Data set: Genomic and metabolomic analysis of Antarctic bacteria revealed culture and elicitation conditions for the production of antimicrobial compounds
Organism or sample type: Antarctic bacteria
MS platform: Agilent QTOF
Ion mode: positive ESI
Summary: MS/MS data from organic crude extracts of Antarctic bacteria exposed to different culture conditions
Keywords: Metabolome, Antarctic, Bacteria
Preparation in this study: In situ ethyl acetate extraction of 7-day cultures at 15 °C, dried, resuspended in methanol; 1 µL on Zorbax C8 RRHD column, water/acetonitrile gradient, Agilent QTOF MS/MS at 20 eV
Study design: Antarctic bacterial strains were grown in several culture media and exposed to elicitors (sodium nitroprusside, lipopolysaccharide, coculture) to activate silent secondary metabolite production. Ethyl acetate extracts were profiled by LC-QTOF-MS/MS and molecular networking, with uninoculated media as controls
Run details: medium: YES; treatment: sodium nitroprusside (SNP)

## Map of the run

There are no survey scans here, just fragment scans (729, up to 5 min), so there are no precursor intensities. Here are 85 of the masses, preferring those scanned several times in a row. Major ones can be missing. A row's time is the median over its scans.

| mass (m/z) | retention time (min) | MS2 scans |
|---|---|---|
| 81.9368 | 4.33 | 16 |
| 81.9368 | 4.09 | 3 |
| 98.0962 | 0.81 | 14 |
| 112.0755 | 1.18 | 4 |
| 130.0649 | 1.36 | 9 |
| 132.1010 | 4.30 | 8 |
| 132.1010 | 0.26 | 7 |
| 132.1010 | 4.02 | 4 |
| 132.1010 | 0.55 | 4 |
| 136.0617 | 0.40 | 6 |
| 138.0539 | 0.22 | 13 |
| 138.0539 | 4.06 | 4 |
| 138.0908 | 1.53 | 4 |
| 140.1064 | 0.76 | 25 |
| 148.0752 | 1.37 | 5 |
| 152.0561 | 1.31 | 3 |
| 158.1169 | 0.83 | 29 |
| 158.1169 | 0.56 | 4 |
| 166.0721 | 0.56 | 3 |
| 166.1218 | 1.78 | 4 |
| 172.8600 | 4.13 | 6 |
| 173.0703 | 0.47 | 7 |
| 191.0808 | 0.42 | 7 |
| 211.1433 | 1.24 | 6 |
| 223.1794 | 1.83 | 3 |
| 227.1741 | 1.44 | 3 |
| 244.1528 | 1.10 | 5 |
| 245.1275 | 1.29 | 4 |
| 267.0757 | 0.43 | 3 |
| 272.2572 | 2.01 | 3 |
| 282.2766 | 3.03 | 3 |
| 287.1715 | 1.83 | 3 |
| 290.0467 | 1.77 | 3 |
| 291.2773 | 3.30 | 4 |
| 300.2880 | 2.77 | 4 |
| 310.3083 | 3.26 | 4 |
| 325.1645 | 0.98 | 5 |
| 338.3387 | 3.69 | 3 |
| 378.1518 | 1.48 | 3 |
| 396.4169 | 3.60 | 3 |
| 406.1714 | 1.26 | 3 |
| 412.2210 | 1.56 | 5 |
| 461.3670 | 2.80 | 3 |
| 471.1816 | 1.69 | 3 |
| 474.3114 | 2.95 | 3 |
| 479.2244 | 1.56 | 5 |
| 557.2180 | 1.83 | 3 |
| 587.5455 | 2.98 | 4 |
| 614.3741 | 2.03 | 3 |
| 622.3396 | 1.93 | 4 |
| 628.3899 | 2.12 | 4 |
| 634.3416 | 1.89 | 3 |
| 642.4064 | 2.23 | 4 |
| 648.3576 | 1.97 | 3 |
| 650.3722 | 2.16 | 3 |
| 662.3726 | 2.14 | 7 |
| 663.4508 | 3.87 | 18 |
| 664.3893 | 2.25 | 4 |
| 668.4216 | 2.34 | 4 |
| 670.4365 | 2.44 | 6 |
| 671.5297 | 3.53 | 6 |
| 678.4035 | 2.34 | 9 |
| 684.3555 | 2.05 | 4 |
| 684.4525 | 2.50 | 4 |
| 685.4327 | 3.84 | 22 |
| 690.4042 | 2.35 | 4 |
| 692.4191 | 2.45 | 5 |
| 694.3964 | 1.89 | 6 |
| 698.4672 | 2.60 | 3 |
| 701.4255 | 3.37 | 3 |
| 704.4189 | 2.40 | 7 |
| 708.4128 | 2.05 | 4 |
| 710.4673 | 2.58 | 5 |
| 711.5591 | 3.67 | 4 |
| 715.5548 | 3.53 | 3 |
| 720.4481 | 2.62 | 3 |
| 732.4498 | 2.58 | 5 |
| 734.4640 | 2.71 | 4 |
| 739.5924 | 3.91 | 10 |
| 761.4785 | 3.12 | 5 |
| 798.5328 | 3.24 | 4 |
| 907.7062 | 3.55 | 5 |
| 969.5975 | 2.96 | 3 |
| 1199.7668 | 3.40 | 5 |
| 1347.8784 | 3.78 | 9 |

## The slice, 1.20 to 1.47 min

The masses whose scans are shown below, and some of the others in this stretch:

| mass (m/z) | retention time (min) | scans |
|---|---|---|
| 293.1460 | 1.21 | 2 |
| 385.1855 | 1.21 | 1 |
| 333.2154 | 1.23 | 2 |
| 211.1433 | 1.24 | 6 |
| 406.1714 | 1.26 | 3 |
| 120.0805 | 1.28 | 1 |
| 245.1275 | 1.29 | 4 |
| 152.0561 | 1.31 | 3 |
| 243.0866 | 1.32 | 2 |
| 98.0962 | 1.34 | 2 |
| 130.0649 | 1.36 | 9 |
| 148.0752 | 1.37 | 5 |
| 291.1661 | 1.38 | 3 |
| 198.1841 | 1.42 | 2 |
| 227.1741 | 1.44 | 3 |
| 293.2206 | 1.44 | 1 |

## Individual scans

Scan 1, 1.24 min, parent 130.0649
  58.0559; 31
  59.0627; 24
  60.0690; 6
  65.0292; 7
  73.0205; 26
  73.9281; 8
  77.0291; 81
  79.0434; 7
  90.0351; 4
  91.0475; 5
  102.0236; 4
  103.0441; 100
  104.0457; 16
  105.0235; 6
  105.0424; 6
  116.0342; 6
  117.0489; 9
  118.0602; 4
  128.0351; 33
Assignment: The ion is C9H8N+. A better scan would help confirm this. Some main peaks are unassigned, so the spectrum may be mixed.

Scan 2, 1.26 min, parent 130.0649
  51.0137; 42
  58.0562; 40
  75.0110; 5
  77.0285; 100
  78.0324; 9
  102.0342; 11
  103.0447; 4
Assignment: Tentative composition C9H8N+. Some main peaks are unassigned, so the spectrum may be mixed.

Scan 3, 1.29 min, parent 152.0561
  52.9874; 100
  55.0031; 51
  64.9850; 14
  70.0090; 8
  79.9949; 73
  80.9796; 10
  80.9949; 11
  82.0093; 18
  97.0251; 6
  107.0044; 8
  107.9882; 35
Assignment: Tentative composition C5H6N5O+. A better scan would help confirm this. Some main peaks are unassigned, so the spectrum may be mixed.

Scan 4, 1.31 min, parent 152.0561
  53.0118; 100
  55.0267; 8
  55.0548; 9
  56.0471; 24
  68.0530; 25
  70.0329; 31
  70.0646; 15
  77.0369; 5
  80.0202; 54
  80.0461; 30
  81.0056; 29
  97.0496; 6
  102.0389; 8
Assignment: The ion is C5H6N5O+. A better scan would help confirm this. Some main peaks are unassigned, so the spectrum may be mixed.

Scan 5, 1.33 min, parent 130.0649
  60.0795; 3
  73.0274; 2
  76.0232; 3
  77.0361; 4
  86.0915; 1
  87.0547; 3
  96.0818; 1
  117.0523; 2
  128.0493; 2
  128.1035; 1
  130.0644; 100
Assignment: Tentative composition C9H8N+.

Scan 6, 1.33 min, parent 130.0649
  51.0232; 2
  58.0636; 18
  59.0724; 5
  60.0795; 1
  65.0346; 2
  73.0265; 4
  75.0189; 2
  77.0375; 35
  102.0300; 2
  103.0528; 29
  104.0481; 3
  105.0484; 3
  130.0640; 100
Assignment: The ion is C9H8N+. Confidence 1.00.
Peaks:
  130.0640 C9H8N+ (precursor)
  104.0481 C7H6N+ (loss of C2H2)
  103.0528 C8H7+ (loss of HCN)
  77.0375 C6H5+ (loss of C3H3N)
  51.0232 C4H3+ (loss of C5H5N)

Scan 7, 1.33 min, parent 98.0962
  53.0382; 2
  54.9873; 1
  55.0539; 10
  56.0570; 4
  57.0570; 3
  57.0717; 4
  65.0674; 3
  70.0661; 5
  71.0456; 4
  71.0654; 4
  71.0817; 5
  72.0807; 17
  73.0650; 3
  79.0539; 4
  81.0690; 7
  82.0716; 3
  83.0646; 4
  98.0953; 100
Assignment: Likely formula C6H11N ([M+H]+, ion C6H12N+). Confidence 0.94.
Peaks:
  98.0953 C6H12N+ (precursor)
  81.0690 C6H9+ (loss of NH3)
  72.0807 C4H10N+ (loss of C2H2)
  70.0661 C4H8N+ (loss of C2H4)
  55.0539 C4H7+ (loss of C2H5N)
  53.0382 C4H5+ (loss of C2H7N)

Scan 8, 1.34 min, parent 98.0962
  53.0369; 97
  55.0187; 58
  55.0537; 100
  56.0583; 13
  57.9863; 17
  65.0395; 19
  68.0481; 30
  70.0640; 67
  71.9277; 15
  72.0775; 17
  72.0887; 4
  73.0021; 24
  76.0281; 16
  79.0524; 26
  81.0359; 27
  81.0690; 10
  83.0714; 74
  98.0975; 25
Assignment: Likely formula C6H11N ([M+H]+, ion C6H12N+). Confidence 0.91.
Ranked candidates for C6H11N [M+H]+:
  1-(1-methylcyclopropyl)ethenamine, C=C(N)C1(C)CC1 7%
  1,2-dimethyl-3-methylidenecyclopropan-1-amine, C=C1C(C)C1(C)N 6%
  5,5-dimethyl-1-pyrroline, CC1(C)CCC=N1 5%
  none of these 82%
Peaks:
  98.0975 C6H12N+ (precursor)
  81.0690 C6H9+ (loss of NH3)
  70.0640 C4H8N+ (loss of C2H4)
  68.0481 C4H6N+ (loss of C2H6)
  55.0537 C4H7+ (loss of C2H5N)
  53.0369 C4H5+ (loss of C2H7N)

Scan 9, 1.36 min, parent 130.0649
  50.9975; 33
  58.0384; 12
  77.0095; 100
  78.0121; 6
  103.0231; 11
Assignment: The ion is C9H8N+. A better scan would help confirm this. Some main peaks are unassigned, so the spectrum may be mixed.

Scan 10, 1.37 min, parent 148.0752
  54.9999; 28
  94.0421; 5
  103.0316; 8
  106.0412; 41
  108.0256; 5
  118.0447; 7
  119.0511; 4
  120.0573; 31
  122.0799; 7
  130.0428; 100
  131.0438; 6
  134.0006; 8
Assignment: Tentative composition C9H10NO+. A better scan would help confirm this.

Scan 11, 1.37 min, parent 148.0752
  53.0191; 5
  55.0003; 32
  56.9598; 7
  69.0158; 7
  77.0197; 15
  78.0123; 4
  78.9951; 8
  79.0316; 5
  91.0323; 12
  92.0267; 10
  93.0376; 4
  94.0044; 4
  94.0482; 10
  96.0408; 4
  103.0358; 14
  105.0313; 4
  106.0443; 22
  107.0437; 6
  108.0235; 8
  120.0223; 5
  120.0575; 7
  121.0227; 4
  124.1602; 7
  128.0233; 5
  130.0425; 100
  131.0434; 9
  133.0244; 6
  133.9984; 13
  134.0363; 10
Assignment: Tentative composition C9H10NO+. Some main peaks are unassigned, so the spectrum may be mixed.

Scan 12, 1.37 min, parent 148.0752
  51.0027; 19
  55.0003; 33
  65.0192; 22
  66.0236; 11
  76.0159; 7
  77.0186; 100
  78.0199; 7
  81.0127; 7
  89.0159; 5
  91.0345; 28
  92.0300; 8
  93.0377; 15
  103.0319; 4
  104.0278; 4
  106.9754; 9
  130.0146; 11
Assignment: Tentative composition C9H10NO+. A better scan would help confirm this. Some main peaks are unassigned, so the spectrum may be mixed.

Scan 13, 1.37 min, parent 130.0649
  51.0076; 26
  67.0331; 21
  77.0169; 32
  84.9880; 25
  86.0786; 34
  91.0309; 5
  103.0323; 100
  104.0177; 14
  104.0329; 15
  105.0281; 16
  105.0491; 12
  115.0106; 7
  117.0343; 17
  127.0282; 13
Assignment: Tentative composition C9H8N+. A better scan would help confirm this.

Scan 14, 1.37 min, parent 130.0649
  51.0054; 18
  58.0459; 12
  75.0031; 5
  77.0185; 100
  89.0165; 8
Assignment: Tentative composition C9H8N+. Another ion of the same compound would help confirm this. Some main peaks are unassigned, so the spectrum may be mixed.

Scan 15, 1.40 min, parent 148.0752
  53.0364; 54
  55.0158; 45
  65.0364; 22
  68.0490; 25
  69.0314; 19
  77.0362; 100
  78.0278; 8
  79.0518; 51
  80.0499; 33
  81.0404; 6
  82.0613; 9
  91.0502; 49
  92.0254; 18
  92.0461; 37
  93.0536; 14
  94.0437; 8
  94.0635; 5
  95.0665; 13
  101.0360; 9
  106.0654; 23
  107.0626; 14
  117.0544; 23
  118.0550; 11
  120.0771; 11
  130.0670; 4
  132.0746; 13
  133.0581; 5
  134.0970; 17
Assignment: Likely formula C9H9NO ([M+H]+, ion C9H10NO+). Some main peaks are unassigned, so the spectrum may be mixed.

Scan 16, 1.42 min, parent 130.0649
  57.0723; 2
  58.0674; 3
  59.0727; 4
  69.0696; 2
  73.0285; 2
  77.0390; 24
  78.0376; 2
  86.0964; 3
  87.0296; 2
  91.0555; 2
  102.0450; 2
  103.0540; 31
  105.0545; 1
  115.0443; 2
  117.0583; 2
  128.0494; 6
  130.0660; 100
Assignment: The ion is C9H8N+. Confidence 1.00.
Peaks:
  130.0660 C9H8N+ (precursor)
  103.0540 C8H7+ (loss of HCN)
  91.0555 C7H7+ (loss of C2HN)
  77.0390 C6H5+ (loss of C3H3N)

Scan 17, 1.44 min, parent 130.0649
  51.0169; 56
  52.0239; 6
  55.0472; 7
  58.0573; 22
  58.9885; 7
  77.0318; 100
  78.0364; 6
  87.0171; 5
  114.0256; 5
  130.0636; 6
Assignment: The ion is C9H8N+. A better scan would help confirm this. Some main peaks are unassigned, so the spectrum may be mixed.

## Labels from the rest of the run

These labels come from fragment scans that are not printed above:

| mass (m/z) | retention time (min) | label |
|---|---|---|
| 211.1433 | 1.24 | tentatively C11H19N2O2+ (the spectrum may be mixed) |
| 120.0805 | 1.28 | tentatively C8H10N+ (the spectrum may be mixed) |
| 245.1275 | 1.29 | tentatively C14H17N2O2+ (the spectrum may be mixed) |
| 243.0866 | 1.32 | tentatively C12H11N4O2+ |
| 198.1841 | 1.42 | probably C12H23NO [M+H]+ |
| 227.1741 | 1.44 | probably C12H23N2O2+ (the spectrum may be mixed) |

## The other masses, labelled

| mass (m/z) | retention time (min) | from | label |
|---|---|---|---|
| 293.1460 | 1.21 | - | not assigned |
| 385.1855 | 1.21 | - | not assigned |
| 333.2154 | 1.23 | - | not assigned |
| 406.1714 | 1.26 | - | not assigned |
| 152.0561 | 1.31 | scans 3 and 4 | tentatively C5H6N5O+ (the spectrum may be mixed) |
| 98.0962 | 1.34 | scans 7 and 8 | probably C6H11N [M+H]+ |
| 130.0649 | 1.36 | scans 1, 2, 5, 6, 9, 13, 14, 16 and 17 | probably C9H8N+ (the spectrum may be mixed) |
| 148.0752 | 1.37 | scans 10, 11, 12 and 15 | probably C9H9NO [M+H]+ (the spectrum may be mixed) |
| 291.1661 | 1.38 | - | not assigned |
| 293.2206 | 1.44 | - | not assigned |